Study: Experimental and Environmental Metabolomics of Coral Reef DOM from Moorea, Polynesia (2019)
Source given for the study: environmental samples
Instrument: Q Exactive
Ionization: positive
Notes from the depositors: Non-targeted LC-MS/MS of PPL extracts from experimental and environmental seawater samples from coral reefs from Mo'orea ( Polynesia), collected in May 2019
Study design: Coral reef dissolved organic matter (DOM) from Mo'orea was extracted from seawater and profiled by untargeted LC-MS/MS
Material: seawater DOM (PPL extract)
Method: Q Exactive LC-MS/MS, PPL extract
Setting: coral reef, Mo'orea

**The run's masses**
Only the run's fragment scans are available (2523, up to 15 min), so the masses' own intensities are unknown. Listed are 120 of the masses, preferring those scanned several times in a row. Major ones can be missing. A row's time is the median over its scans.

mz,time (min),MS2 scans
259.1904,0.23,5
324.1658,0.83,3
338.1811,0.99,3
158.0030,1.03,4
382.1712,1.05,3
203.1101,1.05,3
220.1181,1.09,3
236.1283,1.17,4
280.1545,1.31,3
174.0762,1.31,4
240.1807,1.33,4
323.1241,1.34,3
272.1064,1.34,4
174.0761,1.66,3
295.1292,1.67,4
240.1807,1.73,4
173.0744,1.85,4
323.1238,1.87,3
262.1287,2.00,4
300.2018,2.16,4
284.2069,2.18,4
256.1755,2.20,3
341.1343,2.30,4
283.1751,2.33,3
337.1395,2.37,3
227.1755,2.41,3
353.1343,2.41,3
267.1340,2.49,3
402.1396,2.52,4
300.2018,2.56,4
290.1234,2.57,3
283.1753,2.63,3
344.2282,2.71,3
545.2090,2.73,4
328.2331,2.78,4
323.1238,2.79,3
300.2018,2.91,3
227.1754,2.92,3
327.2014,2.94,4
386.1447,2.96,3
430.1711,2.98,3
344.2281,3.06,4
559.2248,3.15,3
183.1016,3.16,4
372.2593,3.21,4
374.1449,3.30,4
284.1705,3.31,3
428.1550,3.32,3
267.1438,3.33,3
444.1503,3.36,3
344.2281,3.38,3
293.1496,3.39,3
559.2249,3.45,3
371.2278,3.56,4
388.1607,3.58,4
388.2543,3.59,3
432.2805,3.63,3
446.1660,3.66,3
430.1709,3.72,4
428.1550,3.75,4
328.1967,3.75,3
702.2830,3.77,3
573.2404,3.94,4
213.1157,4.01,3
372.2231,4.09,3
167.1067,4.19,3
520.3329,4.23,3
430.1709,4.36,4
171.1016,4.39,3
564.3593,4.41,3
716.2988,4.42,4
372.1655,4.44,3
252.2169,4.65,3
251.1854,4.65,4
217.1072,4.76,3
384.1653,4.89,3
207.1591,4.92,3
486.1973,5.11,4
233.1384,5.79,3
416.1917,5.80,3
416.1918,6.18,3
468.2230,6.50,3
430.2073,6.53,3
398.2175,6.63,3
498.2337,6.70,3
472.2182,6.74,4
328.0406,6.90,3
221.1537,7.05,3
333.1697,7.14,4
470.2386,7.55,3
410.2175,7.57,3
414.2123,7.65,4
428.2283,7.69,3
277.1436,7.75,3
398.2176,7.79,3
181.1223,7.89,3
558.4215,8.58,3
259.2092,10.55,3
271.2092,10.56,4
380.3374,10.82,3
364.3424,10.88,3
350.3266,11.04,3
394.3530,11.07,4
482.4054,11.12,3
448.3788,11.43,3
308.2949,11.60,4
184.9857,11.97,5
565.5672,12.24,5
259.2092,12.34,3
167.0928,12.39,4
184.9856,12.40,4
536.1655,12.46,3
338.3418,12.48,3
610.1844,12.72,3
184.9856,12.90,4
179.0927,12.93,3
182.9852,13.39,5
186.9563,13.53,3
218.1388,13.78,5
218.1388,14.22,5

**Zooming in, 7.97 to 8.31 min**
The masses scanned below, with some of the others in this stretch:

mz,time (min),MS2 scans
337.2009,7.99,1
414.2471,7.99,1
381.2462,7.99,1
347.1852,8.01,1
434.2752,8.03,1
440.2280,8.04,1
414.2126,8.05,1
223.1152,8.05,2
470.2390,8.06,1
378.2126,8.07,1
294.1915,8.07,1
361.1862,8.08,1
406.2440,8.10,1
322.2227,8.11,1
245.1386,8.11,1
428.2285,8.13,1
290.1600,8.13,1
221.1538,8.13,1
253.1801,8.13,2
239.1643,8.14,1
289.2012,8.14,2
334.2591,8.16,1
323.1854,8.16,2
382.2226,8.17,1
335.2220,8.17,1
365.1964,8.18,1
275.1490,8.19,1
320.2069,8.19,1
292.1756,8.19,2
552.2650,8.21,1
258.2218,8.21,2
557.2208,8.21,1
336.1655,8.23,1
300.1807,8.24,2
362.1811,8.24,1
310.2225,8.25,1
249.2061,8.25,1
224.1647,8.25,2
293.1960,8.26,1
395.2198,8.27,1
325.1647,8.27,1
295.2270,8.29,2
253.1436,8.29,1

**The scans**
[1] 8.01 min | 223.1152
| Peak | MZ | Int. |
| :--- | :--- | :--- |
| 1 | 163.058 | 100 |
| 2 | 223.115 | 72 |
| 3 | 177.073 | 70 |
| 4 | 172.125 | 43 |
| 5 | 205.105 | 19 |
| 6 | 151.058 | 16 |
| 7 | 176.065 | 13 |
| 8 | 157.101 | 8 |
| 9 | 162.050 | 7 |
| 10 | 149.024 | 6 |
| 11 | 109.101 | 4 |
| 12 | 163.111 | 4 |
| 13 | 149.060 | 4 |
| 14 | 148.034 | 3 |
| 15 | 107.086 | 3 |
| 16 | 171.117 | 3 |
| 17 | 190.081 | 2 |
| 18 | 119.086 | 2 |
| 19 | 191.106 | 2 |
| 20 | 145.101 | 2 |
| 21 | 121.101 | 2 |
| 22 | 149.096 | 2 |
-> Composition C13H19OS+; not identified further. Estimated probability 1.00. Likely class: Thiophenols.
Peak assignments:
223.115 = C13H19OS+ precursor
205.105 = C13H17S+
177.073 = C11H13S+
176.065 = C11H12S+•
172.125 = C13H16+•
163.111 = C11H15O+
163.058 = C10H11S+
157.101 = C12H13+
151.058 = C9H11S+
109.101 = C8H13+

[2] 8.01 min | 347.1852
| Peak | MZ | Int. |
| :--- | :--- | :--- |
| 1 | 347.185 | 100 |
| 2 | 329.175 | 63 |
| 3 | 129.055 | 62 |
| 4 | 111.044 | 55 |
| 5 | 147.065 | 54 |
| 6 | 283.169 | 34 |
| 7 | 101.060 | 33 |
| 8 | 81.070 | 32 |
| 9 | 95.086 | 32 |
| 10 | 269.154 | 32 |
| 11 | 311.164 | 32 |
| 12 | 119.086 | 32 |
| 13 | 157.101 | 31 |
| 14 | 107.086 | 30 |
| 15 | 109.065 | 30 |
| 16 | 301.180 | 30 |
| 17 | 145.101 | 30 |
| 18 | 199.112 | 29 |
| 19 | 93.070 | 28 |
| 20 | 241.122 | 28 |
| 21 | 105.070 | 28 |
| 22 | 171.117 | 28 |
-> Composition C20H27O5+; not identified further. Estimated probability 0.99.
Peak assignments:
347.185 = C20H27O5+ precursor
329.175 = C20H25O4+
311.164 = C20H23O3+
301.180 = C19H25O3+
283.169 = C19H23O2+
269.154 = C18H21O2+
241.122 = C16H17O2+
199.112 = C14H15O+
171.117 = C13H15+
157.101 = C12H13+
147.065 = C6H11O4+
145.101 = C11H13+
129.055 = C6H9O3+
119.086 = C9H11+
111.044 = C6H7O2+
109.065 = C7H9O+
107.086 = C8H11+
105.070 = C8H9+
101.060 = C5H9O2+
95.086 = C7H11+
93.070 = C7H9+
81.070 = C6H9+

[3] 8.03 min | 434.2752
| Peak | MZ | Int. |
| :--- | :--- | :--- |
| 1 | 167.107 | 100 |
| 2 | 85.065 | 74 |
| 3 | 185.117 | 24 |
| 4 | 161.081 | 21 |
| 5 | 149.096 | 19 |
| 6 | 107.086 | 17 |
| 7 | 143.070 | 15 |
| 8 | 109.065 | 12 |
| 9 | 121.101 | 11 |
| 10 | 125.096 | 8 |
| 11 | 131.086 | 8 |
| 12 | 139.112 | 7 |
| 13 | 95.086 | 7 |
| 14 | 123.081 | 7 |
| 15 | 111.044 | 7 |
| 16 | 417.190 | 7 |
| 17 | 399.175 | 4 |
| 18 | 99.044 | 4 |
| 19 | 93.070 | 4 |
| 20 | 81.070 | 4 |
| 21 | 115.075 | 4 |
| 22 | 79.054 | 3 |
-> Ion C21H40NO8+, likely [M+NH4]+ of C21H36O8; structure open. Estimated probability 0.99.
Peak assignments:
185.117 = C10H17O3+
167.107 = C10H15O2+
161.081 = C7H13O4+
149.096 = C10H13O+
143.070 = C7H11O3+
139.112 = C9H15O+
131.086 = C10H11+
125.096 = C8H13O+
123.081 = C8H11O+
121.101 = C9H13+
111.044 = C6H7O2+
109.065 = C7H9O+
107.086 = C8H11+
99.044 = C5H7O2+
95.086 = C7H11+
85.065 = C5H9O+

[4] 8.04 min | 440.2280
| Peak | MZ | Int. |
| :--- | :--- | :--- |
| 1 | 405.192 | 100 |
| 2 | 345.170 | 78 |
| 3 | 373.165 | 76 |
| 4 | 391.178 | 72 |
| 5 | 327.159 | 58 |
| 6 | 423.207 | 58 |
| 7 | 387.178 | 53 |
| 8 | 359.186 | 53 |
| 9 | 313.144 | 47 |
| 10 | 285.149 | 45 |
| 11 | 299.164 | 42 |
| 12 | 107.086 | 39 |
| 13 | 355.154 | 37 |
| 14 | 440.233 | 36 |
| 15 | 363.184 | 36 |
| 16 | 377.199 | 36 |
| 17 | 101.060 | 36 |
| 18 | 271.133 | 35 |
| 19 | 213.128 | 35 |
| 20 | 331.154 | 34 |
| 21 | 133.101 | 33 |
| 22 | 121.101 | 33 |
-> Ion C22H34NO8+, likely [M+NH4]+ of C22H30O8; structure open. Estimated probability 0.96.
Peak assignments:
440.233 = C22H34NO8+ precursor
405.192 = C22H29O7+
373.165 = C21H25O6+
359.186 = C21H27O5+
355.154 = C21H23O5+
345.170 = C20H25O5+
331.154 = C19H23O5+
327.159 = C20H23O4+
313.144 = C19H21O4+
299.164 = C19H23O3+
213.128 = C15H17O+
133.101 = C10H13+
121.101 = C9H13+
107.086 = C8H11+
101.060 = C5H9O2+

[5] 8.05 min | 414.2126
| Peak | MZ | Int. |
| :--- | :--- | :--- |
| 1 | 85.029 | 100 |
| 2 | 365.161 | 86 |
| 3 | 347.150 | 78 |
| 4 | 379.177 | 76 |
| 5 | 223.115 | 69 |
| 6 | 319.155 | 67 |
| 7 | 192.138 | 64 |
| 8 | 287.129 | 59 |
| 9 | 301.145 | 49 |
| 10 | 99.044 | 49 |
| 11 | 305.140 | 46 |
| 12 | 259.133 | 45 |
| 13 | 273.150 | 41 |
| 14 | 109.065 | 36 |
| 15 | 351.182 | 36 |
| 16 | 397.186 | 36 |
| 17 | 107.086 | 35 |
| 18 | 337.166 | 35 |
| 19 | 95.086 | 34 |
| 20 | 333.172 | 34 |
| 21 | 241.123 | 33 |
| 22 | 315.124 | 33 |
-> Composition C20H32NO8+; not identified further. Estimated probability 1.00.
Peak assignments:
397.186 = C20H29O8+
379.177 = C20H27O7+
347.150 = C19H23O6+
337.166 = C18H25O6+
273.150 = C17H21O3+
192.138 = C12H18NO+
109.065 = C7H9O+
107.086 = C8H11+
99.044 = C5H7O2+
95.086 = C7H11+
85.029 = C4H5O2+

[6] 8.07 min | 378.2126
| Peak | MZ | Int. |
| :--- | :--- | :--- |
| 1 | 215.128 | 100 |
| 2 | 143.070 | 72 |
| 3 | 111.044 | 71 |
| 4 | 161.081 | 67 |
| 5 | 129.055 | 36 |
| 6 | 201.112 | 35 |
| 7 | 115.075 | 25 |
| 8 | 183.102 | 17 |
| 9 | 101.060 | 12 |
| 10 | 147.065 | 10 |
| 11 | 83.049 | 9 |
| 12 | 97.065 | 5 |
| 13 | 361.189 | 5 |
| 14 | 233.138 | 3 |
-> Ion C17H32NO8+, likely [M+NH4]+ of C17H28O8; structure open. Estimated probability 1.00. Likely class: Carboxylic acids and derivatives.
Peak assignments:
215.128 = C11H19O4+
201.112 = C10H17O4+
183.102 = C10H15O3+
161.081 = C7H13O4+
147.065 = C6H11O4+
143.070 = C7H11O3+
129.055 = C6H9O3+
115.075 = C6H11O2+
111.044 = C6H7O2+
101.060 = C5H9O2+
97.065 = C6H9O+
83.049 = C5H7O+
Possible structures for C17H28O8 [M+NH4]+ (probability):
COC(=O)CCCCC(=O)OCCCCOC(=O)CCCCC(=O)O (in silico), p=0.07
O=C(O)CCCCCC(=O)OCCCCOC(=O)CCCCC(=O)O (in silico), p=0.04
none of these, p=0.89

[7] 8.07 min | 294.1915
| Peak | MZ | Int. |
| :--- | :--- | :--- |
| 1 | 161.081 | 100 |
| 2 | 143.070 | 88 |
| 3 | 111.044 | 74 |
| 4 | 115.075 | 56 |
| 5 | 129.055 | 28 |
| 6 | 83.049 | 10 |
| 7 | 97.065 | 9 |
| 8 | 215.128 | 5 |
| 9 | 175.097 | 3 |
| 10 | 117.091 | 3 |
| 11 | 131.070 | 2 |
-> Ion C13H28NO6+, likely [M+NH4]+ of C13H24O6; structure open. Estimated probability 0.99.
Peak assignments:
215.128 = C11H19O4+
161.081 = C7H13O4+
143.070 = C7H11O3+
129.055 = C6H9O3+
115.075 = C6H11O2+
111.044 = C6H7O2+
97.065 = C6H9O+
83.049 = C5H7O+

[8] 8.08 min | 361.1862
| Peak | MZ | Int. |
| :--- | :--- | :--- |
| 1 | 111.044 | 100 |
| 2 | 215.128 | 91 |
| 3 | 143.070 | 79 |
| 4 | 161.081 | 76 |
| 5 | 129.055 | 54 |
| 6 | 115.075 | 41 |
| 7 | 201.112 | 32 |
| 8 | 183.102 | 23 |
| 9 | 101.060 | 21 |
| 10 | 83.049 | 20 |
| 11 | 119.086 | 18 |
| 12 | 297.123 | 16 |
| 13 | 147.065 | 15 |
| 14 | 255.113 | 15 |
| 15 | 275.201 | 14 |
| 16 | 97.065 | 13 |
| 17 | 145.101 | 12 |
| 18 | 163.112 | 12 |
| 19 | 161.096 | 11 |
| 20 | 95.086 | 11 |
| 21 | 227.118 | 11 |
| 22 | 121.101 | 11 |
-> Elutes with scan 6, and the two masses fit one molecule, C17H28O8, as [M+NH4]+ there and [M+H]+ here. The ion is then C17H29O8+.
Peak assignments:
215.128 = C11H19O4+
201.112 = C10H17O4+
183.102 = C10H15O3+
163.112 = C11H15O+
161.096 = C11H13O+
161.081 = C7H13O4+
147.065 = C6H11O4+
145.101 = C11H13+
143.070 = C7H11O3+
129.055 = C6H9O3+
121.101 = C9H13+
119.086 = C9H11+
115.075 = C6H11O2+
111.044 = C6H7O2+
101.060 = C5H9O2+
97.065 = C6H9O+
95.086 = C7H11+
83.049 = C5H7O+

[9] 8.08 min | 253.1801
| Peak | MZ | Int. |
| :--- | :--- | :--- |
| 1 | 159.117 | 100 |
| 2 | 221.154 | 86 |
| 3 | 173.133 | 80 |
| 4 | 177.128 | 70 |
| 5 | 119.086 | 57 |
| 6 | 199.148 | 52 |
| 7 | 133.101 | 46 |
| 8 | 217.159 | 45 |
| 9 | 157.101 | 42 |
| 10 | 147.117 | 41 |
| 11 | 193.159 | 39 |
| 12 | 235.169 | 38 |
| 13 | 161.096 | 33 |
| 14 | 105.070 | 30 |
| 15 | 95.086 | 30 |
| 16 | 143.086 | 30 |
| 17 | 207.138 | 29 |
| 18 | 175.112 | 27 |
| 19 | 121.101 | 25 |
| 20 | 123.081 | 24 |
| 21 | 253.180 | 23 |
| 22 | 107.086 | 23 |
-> Composition C15H25O3+; not identified further. Estimated probability 1.00.
Peak assignments:
253.180 = C15H25O3+ precursor
235.169 = C15H23O2+
221.154 = C14H21O2+
217.159 = C15H21O+
207.138 = C13H19O2+
199.148 = C15H19+
193.159 = C13H21O+
177.128 = C12H17O+
175.112 = C12H15O+
173.133 = C13H17+
159.117 = C12H15+
157.101 = C12H13+
147.117 = C11H15+
133.101 = C10H13+
123.081 = C8H11O+
121.101 = C9H13+
119.086 = C9H11+
107.086 = C8H11+
105.070 = C8H9+
95.086 = C7H11+

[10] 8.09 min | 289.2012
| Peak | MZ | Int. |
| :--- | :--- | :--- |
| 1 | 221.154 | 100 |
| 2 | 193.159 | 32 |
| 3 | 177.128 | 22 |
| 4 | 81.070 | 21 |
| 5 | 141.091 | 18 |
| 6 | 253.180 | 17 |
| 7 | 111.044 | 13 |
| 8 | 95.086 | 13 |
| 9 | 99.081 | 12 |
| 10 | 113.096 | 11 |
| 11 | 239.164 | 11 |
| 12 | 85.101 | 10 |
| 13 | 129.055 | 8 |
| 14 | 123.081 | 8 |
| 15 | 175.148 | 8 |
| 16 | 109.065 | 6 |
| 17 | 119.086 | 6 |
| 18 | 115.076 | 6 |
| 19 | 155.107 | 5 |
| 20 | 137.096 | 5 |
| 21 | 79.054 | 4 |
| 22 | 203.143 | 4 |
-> Ion C15H29O5+, likely [M+H]+ of C15H28O5; structure open. Estimated probability 1.00.
Peak assignments:
253.180 = C15H25O3+
239.164 = C14H23O3+
221.154 = C14H21O2+
203.143 = C14H19O+
193.159 = C13H21O+
177.128 = C12H17O+
175.148 = C13H19+
155.107 = C9H15O2+
141.091 = C8H13O2+
137.096 = C9H13O+
129.055 = C6H9O3+
123.081 = C8H11O+
119.086 = C9H11+
115.076 = C6H11O2+
113.096 = C7H13O+
111.044 = C6H7O2+
109.065 = C7H9O+
99.081 = C6H11O+
95.086 = C7H11+
85.101 = C6H13+
81.070 = C6H9+
79.054 = C6H7+

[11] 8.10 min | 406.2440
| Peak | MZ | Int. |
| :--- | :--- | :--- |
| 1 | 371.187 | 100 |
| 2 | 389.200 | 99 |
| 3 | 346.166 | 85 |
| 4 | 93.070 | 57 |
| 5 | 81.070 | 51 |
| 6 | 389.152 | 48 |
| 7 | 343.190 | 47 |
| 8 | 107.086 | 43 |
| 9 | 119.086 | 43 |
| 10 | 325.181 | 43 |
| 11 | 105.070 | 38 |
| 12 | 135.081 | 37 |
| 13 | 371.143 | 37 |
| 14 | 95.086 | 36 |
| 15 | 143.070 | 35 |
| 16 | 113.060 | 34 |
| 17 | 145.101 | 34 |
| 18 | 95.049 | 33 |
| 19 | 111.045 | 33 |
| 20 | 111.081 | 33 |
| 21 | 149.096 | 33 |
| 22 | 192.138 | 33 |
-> Composition C19H36NO8+; not identified further. A better scan would help confirm this. Estimated probability 0.96.
Peak assignments:
192.138 = C12H18NO+
149.096 = C10H13O+
145.101 = C11H13+
143.070 = C7H11O3+
135.081 = C9H11O+
119.086 = C9H11+
113.060 = C6H9O2+
111.081 = C7H11O+
111.045 = C6H7O2+
107.086 = C8H11+
105.070 = C8H9+
95.086 = C7H11+
95.049 = C6H7O+
93.070 = C7H9+
81.070 = C6H9+

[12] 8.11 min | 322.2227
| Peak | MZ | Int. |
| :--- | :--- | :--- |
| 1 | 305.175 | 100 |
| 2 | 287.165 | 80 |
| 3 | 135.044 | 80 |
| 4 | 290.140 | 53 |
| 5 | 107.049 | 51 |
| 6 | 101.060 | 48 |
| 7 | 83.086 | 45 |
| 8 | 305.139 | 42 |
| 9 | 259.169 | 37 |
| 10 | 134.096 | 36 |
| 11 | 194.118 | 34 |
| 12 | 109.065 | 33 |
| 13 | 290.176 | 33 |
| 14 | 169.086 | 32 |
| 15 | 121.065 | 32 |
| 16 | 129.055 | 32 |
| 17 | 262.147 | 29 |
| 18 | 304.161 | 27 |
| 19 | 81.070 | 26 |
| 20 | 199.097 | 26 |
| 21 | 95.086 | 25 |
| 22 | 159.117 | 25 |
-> Composition C15H32NO6+; not identified further. A better scan would help confirm this. Estimated probability 0.95.
Peak assignments:
169.086 = C9H13O3+
159.117 = C12H15+
135.044 = C8H7O2+
129.055 = C6H9O3+
121.065 = C8H9O+
109.065 = C7H9O+
107.049 = C7H7O+
101.060 = C5H9O2+
95.086 = C7H11+
83.086 = C6H11+
81.070 = C6H9+

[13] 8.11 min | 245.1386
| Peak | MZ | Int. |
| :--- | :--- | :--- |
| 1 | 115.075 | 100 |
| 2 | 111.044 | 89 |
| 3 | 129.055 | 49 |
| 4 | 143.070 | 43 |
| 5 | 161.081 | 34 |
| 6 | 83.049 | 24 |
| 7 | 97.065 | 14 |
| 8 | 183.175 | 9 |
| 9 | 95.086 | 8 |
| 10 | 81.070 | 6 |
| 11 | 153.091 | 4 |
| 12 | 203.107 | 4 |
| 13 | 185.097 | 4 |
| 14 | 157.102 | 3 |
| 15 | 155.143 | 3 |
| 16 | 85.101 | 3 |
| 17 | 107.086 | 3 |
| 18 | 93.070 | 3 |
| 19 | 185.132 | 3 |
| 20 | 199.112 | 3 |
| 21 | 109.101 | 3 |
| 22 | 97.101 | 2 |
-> Composition C12H21O5+; not identified further. Estimated probability 1.00.
Peak assignments:
161.081 = C7H13O4+
153.091 = C9H13O2+
143.070 = C7H11O3+
129.055 = C6H9O3+
115.075 = C6H11O2+
111.044 = C6H7O2+
97.065 = C6H9O+
95.086 = C7H11+
83.049 = C5H7O+
81.070 = C6H9+

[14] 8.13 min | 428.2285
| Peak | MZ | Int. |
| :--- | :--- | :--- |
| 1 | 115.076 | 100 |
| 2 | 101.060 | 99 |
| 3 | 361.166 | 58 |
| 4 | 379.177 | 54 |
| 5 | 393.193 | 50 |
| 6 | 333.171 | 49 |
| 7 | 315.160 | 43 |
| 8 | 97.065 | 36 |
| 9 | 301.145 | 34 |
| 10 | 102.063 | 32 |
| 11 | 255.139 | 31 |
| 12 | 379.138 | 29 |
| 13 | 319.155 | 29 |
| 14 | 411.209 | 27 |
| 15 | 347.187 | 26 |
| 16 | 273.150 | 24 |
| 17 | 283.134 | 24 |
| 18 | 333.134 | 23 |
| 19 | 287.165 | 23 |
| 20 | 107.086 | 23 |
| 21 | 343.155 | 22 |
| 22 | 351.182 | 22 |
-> Ion C21H34NO8+, likely [M+NH4]+ of C21H30O8; structure open. Estimated probability 0.97.
Peak assignments:
361.166 = C20H25O6+
343.155 = C20H23O5+
333.134 = C18H21O6+
319.155 = C18H23O5+
315.160 = C19H23O4+
301.145 = C18H21O4+
283.134 = C18H19O3+
115.076 = C6H11O2+
107.086 = C8H11+
101.060 = C5H9O2+
97.065 = C6H9O+

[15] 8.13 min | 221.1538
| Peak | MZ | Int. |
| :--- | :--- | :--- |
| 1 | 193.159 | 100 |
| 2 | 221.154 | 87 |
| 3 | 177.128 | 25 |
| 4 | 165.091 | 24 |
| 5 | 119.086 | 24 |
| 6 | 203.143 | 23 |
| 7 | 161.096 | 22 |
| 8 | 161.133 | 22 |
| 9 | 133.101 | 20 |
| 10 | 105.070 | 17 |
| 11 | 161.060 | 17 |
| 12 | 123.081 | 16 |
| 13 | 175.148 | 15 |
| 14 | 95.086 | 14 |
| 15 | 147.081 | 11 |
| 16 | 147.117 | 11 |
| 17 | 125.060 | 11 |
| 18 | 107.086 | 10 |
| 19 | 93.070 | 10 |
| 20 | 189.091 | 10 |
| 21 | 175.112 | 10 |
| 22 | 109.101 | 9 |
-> Composition C14H21O2+; not identified further. Estimated probability 1.00.
Peak assignments:
221.154 = C14H21O2+ precursor
203.143 = C14H19O+
193.159 = C13H21O+
177.128 = C12H17O+
175.148 = C13H19+
175.112 = C12H15O+
165.091 = C10H13O2+
161.133 = C12H17+
161.096 = C11H13O+
147.117 = C11H15+
147.081 = C10H11O+
133.101 = C10H13+
125.060 = C7H9O2+
123.081 = C8H11O+
119.086 = C9H11+
109.101 = C8H13+
107.086 = C8H11+
105.070 = C8H9+
95.086 = C7H11+
93.070 = C7H9+

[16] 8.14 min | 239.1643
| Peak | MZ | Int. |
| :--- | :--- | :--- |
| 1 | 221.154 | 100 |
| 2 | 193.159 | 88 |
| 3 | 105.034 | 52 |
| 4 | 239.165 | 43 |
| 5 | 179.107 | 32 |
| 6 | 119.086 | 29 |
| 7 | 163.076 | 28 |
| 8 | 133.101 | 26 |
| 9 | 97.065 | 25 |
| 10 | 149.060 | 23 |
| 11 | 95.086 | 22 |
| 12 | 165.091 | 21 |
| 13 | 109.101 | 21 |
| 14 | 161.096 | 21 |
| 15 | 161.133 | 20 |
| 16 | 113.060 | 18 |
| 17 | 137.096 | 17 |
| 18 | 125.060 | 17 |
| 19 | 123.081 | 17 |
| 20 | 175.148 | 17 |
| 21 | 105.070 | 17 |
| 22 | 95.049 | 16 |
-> Composition C14H23O3+; not identified further. Estimated probability 1.00.
Peak assignments:
239.165 = C14H23O3+ precursor
221.154 = C14H21O2+
193.159 = C13H21O+
179.107 = C11H15O2+
175.148 = C13H19+
165.091 = C10H13O2+
161.133 = C12H17+
161.096 = C11H13O+
137.096 = C9H13O+
133.101 = C10H13+
125.060 = C7H9O2+
123.081 = C8H11O+
119.086 = C9H11+
113.060 = C6H9O2+
109.101 = C8H13+
105.070 = C8H9+
105.034 = C7H5O+
97.065 = C6H9O+
95.086 = C7H11+
95.049 = C6H7O+

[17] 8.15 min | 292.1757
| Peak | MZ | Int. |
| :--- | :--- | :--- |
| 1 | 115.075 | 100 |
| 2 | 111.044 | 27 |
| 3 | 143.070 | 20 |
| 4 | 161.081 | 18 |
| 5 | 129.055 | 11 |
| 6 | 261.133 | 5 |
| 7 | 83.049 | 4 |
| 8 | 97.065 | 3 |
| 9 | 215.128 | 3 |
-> Composition C13H26NO6+; not identified further. Estimated probability 1.00.
Peak assignments:
261.133 = C12H21O6+
161.081 = C7H13O4+
143.070 = C7H11O3+
129.055 = C6H9O3+
115.075 = C6H11O2+
111.044 = C6H7O2+
83.049 = C5H7O+

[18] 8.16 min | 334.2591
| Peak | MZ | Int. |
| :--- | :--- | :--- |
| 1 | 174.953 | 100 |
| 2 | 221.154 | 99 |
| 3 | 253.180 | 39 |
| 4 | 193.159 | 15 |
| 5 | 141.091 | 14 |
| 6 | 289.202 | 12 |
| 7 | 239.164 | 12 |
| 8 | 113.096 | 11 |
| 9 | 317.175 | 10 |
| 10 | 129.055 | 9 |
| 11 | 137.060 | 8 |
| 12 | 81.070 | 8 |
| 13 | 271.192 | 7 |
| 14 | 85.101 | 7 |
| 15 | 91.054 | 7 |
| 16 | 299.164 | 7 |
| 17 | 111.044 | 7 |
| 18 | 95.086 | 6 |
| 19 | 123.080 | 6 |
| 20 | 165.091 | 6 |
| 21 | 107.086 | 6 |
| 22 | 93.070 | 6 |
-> Ion C17H36NO5+, likely [M+NH4]+ of C17H32O5; structure open. Estimated probability 0.86.
Peak assignments:
289.202 = C15H29O5+
253.180 = C15H25O3+
239.164 = C14H23O3+
221.154 = C14H21O2+
165.091 = C10H13O2+
141.091 = C8H13O2+
137.060 = C8H9O2+
129.055 = C6H9O3+
123.080 = C8H11O+
113.096 = C7H13O+
111.044 = C6H7O2+
107.086 = C8H11+
95.086 = C7H11+
93.070 = C7H9+
91.054 = C7H7+
85.101 = C6H13+
81.070 = C6H9+

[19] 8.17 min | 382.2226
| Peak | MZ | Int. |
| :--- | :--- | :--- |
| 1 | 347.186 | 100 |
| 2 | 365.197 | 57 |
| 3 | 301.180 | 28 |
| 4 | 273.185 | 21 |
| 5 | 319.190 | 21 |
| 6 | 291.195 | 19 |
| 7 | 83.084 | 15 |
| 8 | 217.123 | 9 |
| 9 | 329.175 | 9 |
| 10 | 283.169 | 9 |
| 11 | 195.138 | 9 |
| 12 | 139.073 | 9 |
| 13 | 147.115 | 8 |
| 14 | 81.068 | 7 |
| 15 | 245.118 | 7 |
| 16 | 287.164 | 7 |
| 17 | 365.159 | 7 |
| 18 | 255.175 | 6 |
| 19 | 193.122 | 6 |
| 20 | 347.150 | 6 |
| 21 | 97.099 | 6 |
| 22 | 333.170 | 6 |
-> Ion C20H32NO6+, likely [M+NH4]+ of C20H28O6; structure open. Estimated probability 0.99.
Peak assignments:
365.197 = C20H29O6+
347.186 = C20H27O5+
333.170 = C19H25O5+
329.175 = C20H25O4+
319.190 = C19H27O4+
301.180 = C19H25O3+
291.195 = C18H27O3+
287.164 = C18H23O3+
283.169 = C19H23O2+
273.185 = C18H25O2+
255.175 = C18H23O+
217.123 = C14H17O2+
195.138 = C12H19O2+
193.122 = C12H17O2+

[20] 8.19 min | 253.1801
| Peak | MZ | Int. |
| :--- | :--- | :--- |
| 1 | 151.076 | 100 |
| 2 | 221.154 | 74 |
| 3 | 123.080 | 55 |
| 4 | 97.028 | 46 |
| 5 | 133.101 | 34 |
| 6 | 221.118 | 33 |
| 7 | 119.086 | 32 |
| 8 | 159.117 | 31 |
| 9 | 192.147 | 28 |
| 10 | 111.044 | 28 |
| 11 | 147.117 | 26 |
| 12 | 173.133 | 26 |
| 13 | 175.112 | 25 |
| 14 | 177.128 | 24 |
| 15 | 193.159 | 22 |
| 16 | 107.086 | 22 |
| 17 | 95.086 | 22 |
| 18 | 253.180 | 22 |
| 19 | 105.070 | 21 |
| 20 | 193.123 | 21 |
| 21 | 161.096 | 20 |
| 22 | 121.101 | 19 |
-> Comes out with scan 10, and the two masses fit one molecule, C15H28O5, as [M+H]+ there and [M+H-2H2O]+ here. The ion is then C15H25O3+.
Peak assignments:
253.180 = C15H25O3+ precursor
221.154 = C14H21O2+
193.159 = C13H21O+
193.123 = C12H17O2+
177.128 = C12H17O+
175.112 = C12H15O+
173.133 = C13H17+
159.117 = C12H15+
151.076 = C9H11O2+
147.117 = C11H15+
133.101 = C10H13+
123.080 = C8H11O+
121.101 = C9H13+
119.086 = C9H11+
111.044 = C6H7O2+
107.086 = C8H11+
105.070 = C8H9+
97.028 = C5H5O2+
95.086 = C7H11+

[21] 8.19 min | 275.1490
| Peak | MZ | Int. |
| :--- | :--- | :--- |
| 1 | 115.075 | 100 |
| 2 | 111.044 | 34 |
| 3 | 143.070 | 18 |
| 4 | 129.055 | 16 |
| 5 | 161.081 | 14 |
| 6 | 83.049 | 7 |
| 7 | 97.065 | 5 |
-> Ion C13H23O6+, likely [M+H]+ of C13H22O6; structure open. Estimated probability 0.80.
Peak assignments:
161.081 = C7H13O4+
143.070 = C7H11O3+
129.055 = C6H9O3+
115.075 = C6H11O2+
111.044 = C6H7O2+
97.065 = C6H9O+
83.049 = C5H7O+

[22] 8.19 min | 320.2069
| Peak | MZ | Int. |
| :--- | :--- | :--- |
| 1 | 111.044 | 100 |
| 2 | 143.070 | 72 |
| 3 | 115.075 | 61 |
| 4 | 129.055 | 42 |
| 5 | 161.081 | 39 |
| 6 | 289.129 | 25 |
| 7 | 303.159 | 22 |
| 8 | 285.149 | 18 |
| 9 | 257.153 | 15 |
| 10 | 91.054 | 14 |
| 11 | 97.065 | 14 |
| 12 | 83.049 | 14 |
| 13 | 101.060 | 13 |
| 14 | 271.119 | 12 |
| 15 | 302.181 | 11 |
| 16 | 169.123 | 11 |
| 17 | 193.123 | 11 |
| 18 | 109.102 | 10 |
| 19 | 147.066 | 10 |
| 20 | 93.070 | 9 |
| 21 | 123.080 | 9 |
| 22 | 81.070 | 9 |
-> Best ion formula, uncertain: C15H30NO6+. Estimated probability 0.81.
Peak assignments:
193.123 = C12H17O2+
169.123 = C10H17O2+
161.081 = C7H13O4+
147.066 = C6H11O4+
143.070 = C7H11O3+
129.055 = C6H9O3+
123.080 = C8H11O+
115.075 = C6H11O2+
111.044 = C6H7O2+
109.102 = C8H13+
101.060 = C5H9O2+
97.065 = C6H9O+
93.070 = C7H9+
91.054 = C7H7+
83.049 = C5H7O+
81.070 = C6H9+

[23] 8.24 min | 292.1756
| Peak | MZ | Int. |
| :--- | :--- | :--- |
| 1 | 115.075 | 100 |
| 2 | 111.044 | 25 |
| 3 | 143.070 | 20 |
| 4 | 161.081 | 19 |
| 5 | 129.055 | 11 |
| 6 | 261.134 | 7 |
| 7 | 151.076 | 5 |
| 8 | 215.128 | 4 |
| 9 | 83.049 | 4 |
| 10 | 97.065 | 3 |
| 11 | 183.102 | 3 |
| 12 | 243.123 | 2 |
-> Elutes with scan 21, and the two masses fit one molecule, C13H22O6, as [M+H]+ there and [M+NH4]+ here. The ion is then C13H26NO6+.
Peak assignments:
261.134 = C12H21O6+
215.128 = C11H19O4+
161.081 = C7H13O4+
151.076 = C9H11O2+
143.070 = C7H11O3+
129.055 = C6H9O3+
115.075 = C6H11O2+
111.044 = C6H7O2+
Possible structures for C13H22O6 [M+NH4]+ (probability):
COC(=O)CCCCC(=O)OCCCCCC(=O)O (in silico), p=0.07
O=C(O)CCCCCOC(=O)CCCCCC(=O)O (in silico), p=0.03
none of these, p=0.90

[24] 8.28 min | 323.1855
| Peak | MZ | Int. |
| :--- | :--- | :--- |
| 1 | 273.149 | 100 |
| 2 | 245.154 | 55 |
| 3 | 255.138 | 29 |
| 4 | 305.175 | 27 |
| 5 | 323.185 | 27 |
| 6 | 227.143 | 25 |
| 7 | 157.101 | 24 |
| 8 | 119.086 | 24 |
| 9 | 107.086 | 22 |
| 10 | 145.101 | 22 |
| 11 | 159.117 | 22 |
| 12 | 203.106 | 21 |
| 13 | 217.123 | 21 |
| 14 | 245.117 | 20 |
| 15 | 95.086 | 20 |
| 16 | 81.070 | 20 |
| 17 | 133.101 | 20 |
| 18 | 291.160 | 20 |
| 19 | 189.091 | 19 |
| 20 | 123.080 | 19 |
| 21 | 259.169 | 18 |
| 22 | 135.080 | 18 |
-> Ion C18H27O5+, likely [M+H]+ of C18H26O5; structure open. Estimated probability 0.88.
Peak assignments:
323.185 = C18H27O5+ precursor
305.175 = C18H25O4+
291.160 = C17H23O4+
273.149 = C17H21O3+
259.169 = C17H23O2+
255.138 = C17H19O2+
245.154 = C16H21O2+
245.117 = C15H17O3+
227.143 = C16H19O+
217.123 = C14H17O2+
203.106 = C13H15O2+
189.091 = C12H13O2+
159.117 = C12H15+
157.101 = C12H13+
145.101 = C11H13+
135.080 = C9H11O+
133.101 = C10H13+
123.080 = C8H11O+
119.086 = C9H11+
107.086 = C8H11+
95.086 = C7H11+
81.070 = C6H9+

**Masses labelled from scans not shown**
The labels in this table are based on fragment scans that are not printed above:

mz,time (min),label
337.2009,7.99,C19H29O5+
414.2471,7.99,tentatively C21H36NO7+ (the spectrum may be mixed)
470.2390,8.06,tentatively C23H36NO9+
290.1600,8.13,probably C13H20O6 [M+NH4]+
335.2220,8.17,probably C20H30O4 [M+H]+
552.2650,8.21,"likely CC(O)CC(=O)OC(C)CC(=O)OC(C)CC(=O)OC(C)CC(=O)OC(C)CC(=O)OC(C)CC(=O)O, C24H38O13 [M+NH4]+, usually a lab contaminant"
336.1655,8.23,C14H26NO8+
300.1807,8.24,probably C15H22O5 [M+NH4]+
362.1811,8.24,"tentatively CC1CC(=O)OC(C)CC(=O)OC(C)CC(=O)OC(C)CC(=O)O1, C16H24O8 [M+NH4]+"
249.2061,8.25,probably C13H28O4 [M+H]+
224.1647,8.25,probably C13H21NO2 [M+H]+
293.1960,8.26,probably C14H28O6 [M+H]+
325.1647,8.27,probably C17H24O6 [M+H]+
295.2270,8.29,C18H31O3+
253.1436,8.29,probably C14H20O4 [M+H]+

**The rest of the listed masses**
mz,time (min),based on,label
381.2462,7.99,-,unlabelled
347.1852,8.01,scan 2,C20H27O5+
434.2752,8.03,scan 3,probably C21H36O8 [M+NH4]+
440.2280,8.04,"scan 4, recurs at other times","probably C22H30O8 [M+NH4]+ (perhaps background, or a peak's tail)"
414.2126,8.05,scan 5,C20H32NO8+
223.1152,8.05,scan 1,C13H19OS+
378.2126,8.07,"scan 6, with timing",probably [M+NH4]+ of the molecule that gives 361.1862 (C17H28O8)
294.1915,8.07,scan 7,probably C13H24O6 [M+NH4]+
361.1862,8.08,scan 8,probably C17H28O8 [M+H]+
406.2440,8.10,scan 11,probably C19H36NO8+
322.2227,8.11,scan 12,probably C15H32NO6+
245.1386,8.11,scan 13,C12H21O5+
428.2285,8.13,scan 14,probably C21H30O8 [M+NH4]+
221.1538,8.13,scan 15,C14H21O2+
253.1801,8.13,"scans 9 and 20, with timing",probably [M+H-2H2O]+ of the molecule that gives 289.2012 (C15H28O5)
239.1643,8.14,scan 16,C14H23O3+
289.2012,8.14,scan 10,probably C15H28O5 [M+H]+
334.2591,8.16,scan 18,probably C17H32O5 [M+NH4]+
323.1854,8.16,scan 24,probably C18H26O5 [M+H]+
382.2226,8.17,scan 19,probably C20H28O6 [M+NH4]+
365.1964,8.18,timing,probably [M+H]+ of the molecule that gives 382.2226 (C20H28O6)
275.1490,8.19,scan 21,probably C13H22O6 [M+H]+
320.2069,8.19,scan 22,tentatively C15H30NO6+
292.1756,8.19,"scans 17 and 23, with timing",probably [M+NH4]+ of the molecule that gives 275.1490 (C13H22O6)
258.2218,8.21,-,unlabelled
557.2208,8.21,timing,"probably [M+Na]+ of the molecule that gives 552.2650 (C24H38O13), usually a lab contaminant"
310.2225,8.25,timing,probably [M+NH4]+ of the molecule that gives 293.1960 (C14H28O6)
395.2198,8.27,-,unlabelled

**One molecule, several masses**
- At 8.08 min, 2 masses probably come from one molecule, C17H28O8: 361.1862 [M+H]+ and 378.2126 [M+NH4]+.
- At 8.14 min, 2 masses probably come from one molecule, C15H28O5: 289.2012 [M+H]+ and 253.1801 [M+H-2H2O]+.
- At 8.17 min, 2 masses probably come from one molecule, C20H28O6: 382.2226 [M+NH4]+ and 365.1964 [M+H]+.
- At 8.19 min, 2 masses probably come from one molecule, C13H22O6: 275.1490 [M+H]+ and 292.1756 [M+NH4]+.
- At 8.21 min, 2 masses probably come from one molecule, likely CC(O)CC(=O)OC(C)CC(=O)OC(C)CC(=O)OC(C)CC(=O)OC(C)CC(=O)OC(C)CC(=O)O (C24H38O13), usually a lab contaminant: 552.2650 [M+NH4]+ and 557.2208 [M+Na]+.
- At 8.26 min, 2 masses probably come from one molecule, C14H28O6: 293.1960 [M+H]+ and 310.2225 [M+NH4]+.